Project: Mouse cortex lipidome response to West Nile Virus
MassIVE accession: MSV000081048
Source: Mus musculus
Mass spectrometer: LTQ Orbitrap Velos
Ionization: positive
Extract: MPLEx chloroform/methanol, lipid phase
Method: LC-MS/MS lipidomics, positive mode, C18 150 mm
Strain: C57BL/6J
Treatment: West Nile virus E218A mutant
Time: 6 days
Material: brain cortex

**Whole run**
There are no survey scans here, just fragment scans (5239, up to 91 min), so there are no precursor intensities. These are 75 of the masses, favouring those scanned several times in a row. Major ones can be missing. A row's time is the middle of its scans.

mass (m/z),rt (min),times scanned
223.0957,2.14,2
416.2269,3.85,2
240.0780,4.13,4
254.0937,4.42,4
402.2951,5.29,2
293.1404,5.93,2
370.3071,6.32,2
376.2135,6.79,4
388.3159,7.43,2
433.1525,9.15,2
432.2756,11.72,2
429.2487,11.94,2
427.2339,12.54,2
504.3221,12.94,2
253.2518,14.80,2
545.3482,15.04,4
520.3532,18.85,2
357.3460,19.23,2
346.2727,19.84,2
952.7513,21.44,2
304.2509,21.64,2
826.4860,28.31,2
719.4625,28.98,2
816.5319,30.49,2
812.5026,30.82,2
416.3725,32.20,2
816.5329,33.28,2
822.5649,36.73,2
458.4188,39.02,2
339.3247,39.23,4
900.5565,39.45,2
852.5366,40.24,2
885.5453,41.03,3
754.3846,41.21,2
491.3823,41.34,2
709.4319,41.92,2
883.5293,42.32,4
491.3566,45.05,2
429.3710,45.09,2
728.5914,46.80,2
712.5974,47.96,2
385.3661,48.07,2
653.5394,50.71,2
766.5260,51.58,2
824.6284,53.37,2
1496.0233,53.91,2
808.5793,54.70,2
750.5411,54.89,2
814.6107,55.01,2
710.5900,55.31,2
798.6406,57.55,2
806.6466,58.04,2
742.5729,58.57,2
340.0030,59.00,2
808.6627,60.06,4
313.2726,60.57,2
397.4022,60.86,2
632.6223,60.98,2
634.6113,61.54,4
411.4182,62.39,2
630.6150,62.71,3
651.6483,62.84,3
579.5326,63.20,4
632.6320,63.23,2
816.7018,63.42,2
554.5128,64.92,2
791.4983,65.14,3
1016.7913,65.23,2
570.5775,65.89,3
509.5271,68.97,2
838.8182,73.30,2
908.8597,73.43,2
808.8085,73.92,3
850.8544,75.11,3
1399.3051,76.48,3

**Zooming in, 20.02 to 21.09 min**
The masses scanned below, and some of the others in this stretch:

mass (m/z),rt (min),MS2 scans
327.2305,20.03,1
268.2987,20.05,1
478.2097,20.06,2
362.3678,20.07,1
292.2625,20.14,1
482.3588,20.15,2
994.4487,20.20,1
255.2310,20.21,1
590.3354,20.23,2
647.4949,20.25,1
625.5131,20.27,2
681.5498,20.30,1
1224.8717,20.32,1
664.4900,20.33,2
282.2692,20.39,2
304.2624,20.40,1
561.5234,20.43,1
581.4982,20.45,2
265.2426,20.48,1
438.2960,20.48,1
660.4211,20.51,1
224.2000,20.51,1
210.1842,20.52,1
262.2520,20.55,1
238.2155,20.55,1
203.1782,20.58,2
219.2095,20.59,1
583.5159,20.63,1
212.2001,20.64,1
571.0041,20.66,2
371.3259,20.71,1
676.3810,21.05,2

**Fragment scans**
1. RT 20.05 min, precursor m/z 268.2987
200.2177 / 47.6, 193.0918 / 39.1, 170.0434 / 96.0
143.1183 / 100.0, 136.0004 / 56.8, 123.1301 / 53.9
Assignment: Ion formula probably C18H38N+. Some main peaks are unassigned, so the spectrum may be mixed.

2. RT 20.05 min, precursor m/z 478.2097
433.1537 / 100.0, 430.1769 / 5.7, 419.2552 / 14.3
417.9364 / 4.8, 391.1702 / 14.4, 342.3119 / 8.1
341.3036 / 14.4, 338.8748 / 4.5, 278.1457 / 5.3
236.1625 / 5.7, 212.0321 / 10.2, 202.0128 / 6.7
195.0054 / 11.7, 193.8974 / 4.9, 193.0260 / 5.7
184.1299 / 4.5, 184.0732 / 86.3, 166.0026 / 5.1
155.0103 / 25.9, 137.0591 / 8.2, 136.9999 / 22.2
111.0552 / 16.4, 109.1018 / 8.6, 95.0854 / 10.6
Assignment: Losses from the precursor: C2H7N to 433.1537. By mass alone: 111.0552 C5H7N2O+, 109.1018 C8H13+, 95.0854 C7H11+.

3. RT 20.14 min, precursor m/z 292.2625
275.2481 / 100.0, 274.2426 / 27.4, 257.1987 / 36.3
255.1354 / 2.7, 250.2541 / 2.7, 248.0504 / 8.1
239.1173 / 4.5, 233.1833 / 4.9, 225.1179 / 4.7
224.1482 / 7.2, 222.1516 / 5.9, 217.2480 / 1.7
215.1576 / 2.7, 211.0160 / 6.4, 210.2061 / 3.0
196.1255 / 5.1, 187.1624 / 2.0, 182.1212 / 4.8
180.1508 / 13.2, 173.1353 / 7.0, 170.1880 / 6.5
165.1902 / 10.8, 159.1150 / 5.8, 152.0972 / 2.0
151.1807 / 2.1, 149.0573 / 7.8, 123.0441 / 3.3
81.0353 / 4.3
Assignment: Ion formula probably C19H34NO+. Some main peaks are unassigned, so the spectrum may be mixed.

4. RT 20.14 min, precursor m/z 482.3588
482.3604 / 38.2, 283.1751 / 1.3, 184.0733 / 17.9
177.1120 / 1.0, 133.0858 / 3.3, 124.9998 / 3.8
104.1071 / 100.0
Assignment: Likely the lipid LPC O-16:0 (C24H52NO6P, [M+H]+). (p = 0.83).
Assigned peaks: m/z 104.1071 C5H14NO+; m/z 184.0733 C5H15NO4P+; m/z 482.3604 C24H53NO6P+ precursor

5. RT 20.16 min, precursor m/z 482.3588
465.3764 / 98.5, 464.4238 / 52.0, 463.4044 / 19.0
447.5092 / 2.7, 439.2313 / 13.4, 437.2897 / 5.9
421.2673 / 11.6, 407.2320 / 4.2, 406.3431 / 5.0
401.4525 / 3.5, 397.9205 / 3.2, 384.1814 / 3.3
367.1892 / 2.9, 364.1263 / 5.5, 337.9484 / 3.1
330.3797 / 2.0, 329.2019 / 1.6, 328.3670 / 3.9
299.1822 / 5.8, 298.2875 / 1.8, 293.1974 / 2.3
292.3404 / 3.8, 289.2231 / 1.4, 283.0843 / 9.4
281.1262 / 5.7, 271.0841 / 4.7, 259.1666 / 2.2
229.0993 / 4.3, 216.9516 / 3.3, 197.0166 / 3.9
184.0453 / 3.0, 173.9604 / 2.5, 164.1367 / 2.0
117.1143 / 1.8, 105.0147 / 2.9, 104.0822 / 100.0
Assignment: The ion is C24H53NO6P+. A better scan would help confirm this.

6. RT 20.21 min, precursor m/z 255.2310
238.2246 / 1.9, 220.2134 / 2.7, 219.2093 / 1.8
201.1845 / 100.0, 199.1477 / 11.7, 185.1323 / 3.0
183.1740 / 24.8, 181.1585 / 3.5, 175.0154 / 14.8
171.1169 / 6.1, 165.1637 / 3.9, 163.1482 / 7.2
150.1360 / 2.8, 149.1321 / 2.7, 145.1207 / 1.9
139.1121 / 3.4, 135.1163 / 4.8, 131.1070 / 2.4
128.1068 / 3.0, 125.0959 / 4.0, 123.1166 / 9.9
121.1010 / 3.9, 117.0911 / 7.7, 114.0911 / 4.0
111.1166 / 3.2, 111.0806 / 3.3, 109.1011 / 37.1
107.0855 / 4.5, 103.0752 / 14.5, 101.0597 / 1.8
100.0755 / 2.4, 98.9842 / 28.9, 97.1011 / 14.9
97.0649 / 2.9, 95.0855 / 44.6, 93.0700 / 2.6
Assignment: The ion is C16H31O2+. (p = 0.99).
Assigned peaks: m/z 95.0855 C7H11+; m/z 97.1011 C7H13+; m/z 103.0752 C5H11O2+; m/z 107.0855 C8H11+; m/z 109.1011 C8H13+; m/z 117.0911 C6H13O2+; m/z 123.1166 C9H15+; m/z 125.0959 C8H13O+; m/z 135.1163 C10H15+; m/z 183.1740 C12H23O+; m/z 201.1845 C12H25O2+

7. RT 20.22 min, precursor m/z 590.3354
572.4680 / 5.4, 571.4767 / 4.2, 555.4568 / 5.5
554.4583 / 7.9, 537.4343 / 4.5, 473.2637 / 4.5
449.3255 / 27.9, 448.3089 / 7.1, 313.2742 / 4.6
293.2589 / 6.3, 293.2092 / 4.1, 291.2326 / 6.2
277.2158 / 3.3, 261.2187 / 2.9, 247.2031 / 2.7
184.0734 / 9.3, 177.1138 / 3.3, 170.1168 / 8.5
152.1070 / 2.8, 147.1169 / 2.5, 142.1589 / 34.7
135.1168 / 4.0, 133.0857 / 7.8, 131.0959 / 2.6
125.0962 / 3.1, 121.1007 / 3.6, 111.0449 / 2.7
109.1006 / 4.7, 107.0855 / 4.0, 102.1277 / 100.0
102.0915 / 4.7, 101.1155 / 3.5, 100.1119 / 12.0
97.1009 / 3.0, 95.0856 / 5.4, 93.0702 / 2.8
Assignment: By mass alone: 142.1589 C9H20N+, 133.0857 C6H13O3+, 102.1277 C6H16N+, 100.1119 C6H14N+, 95.0856 C7H11+.

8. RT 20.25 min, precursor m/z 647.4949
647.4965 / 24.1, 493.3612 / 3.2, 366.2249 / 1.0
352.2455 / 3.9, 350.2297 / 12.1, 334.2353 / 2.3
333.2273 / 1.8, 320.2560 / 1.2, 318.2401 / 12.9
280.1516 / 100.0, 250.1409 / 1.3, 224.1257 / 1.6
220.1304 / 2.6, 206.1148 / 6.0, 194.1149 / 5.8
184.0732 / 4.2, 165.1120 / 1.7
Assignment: Ion C36H68N2NaO6+, likely [M+Na]+ of C36H68N2O6; structure open. (p = 0.72).
Assigned peaks: m/z 194.1149 C9H17NNaO2+; m/z 206.1148 C10H17NNaO2+; m/z 280.1516 C13H23NNaO4+; m/z 318.2401 C18H33NNaO2+; m/z 350.2297 C18H33NNaO4+; m/z 647.4965 C36H68N2NaO6+ precursor

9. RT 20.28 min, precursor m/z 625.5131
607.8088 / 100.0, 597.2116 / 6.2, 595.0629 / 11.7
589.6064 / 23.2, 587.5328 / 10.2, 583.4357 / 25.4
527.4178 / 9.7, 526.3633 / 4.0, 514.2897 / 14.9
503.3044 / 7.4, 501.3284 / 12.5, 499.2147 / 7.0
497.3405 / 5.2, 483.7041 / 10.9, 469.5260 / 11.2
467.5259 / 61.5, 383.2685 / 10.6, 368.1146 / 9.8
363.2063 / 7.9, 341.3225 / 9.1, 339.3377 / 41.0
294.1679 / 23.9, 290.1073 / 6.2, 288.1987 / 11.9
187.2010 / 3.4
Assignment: The ion is C36H69N2O6+. A better scan would help confirm this.

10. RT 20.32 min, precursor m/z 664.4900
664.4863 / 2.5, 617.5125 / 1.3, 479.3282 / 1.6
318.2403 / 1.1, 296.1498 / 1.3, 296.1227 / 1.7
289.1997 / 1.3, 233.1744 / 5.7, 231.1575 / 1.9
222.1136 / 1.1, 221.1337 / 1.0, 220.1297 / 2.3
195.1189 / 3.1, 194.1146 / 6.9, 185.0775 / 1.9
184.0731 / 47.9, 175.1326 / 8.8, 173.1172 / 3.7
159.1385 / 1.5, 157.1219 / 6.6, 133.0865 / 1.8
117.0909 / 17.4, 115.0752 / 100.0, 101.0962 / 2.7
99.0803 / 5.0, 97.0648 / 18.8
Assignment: Tentatively the lipid PC 27:0 (C35H70NO8P, [M+H]+). (p = 0.58).
Assigned peaks: m/z 97.0648 C6H9O+; m/z 99.0803 C6H11O+; m/z 115.0752 C6H11O2+; m/z 117.0909 C6H13O2+; m/z 157.1219 C9H17O2+; m/z 175.1326 C9H19O3+; m/z 184.0731 C5H15NO4P+; m/z 233.1744 C12H25O4+; m/z 664.4863 C35H71NO8P+ precursor

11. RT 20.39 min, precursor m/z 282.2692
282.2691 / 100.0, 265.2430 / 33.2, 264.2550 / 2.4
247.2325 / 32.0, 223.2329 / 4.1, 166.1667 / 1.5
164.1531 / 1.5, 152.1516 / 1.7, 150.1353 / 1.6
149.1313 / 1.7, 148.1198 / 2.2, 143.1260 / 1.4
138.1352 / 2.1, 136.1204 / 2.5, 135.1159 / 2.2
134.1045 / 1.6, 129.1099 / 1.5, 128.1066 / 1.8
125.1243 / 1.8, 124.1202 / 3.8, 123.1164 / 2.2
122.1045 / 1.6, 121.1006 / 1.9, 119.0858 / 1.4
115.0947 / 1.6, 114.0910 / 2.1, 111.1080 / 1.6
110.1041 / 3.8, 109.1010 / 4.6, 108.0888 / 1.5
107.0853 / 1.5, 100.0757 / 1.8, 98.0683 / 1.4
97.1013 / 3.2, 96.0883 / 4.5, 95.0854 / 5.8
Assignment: Ion formula probably C18H34NO+. What was isolated is the M+2 isotope of that ion.

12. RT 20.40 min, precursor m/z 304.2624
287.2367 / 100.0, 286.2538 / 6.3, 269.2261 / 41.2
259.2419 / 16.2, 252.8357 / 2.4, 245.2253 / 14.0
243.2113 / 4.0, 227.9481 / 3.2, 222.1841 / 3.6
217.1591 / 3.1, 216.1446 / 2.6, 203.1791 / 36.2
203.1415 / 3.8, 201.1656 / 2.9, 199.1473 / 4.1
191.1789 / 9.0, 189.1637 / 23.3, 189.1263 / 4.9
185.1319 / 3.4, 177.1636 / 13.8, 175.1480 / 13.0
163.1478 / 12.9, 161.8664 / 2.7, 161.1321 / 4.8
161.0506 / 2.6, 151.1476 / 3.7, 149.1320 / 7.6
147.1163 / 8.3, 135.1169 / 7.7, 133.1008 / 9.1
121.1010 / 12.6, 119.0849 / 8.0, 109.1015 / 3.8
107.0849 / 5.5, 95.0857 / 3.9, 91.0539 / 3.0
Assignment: The ion is C20H34NO+. (p = 1.00). Class: Fatty Acyls.
Assigned peaks: m/z 107.0849 C8H11+; m/z 119.0849 C9H11+; m/z 121.1010 C9H13+; m/z 133.1008 C10H13+; m/z 135.1169 C10H15+; m/z 147.1163 C11H15+; m/z 149.1320 C11H17+; m/z 161.1321 C12H17+; m/z 163.1478 C12H19+; m/z 175.1480 C13H19+; m/z 177.1636 C13H21+; m/z 189.1637 C14H21+; m/z 191.1789 C14H23+; m/z 203.1791 C15H23+; m/z 245.2253 C18H29+; m/z 259.2419 C19H31+; m/z 269.2261 C20H29+; m/z 286.2538 C20H32N+; m/z 287.2367 C20H31O+

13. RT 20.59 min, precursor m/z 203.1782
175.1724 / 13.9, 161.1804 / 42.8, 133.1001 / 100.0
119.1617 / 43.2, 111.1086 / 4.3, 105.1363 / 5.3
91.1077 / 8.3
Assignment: The ion is C15H23+. A better scan would help confirm this.

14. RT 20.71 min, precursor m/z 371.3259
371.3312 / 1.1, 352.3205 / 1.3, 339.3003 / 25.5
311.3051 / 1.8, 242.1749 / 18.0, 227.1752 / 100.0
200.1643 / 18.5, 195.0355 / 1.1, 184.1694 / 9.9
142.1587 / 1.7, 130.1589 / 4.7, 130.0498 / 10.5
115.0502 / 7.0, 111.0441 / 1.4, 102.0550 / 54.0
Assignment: Ion formula probably C21H43N2O3+. (p = 0.80).
Assigned peaks: m/z 102.0550 C4H8NO2+; m/z 115.0502 C4H7N2O2+; m/z 130.0498 C5H8NO3+; m/z 130.1589 C8H20N+; m/z 184.1694 C11H22NO+; m/z 200.1643 C11H22NO2+; m/z 227.1752 C12H23N2O2+; m/z 242.1749 C13H24NO3+; m/z 339.3003 C20H39N2O2+

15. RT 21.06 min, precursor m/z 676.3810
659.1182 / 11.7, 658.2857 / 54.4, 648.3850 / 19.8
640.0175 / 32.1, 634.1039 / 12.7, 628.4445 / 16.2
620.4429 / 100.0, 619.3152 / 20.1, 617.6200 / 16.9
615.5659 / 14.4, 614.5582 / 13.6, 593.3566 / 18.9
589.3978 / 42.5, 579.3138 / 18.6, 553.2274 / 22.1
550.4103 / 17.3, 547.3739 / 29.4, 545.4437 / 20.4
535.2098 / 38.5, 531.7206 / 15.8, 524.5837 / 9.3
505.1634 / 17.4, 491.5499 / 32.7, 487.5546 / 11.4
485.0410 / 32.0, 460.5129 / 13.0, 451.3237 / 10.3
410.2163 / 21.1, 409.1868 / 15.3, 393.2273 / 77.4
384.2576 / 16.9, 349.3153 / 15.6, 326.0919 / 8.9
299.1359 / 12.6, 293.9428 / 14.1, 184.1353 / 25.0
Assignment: Ion formula probably C33H59NO11P+. A better scan would help confirm this.

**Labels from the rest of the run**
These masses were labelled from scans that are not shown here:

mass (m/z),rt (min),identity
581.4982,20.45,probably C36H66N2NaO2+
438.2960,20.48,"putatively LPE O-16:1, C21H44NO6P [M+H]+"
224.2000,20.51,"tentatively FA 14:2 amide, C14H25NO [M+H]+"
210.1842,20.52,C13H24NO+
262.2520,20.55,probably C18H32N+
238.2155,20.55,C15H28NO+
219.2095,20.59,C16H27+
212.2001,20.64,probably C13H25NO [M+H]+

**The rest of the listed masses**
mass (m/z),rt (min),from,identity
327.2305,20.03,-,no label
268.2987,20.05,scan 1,tentatively C18H38N+ (the spectrum may be mixed)
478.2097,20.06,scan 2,no label
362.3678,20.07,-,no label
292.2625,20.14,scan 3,tentatively C19H34NO+ (the spectrum may be mixed)
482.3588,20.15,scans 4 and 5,"likely LPC O-16:0, C24H52NO6P [M+H]+"
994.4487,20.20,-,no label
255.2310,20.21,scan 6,C16H31O2+
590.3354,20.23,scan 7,no label
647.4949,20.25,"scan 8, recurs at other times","probably C36H68N2O6 [M+Na]+ (perhaps background, or a peak's tail)"
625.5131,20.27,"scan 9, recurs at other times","probably C36H69N2O6+ (perhaps background, or a peak's tail)"
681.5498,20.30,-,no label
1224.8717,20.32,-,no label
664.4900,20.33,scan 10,"tentatively PC 27:0, C35H70NO8P [M+H]+"
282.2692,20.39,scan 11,perhaps an isotope peak of C18H34NO+
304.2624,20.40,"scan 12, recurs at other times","C20H34NO+ (perhaps background, or a peak's tail)"
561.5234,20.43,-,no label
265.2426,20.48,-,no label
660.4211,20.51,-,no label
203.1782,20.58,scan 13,probably C15H23+
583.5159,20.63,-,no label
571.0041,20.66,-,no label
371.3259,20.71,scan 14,tentatively C21H43N2O3+
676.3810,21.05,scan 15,tentatively C33H59NO11P+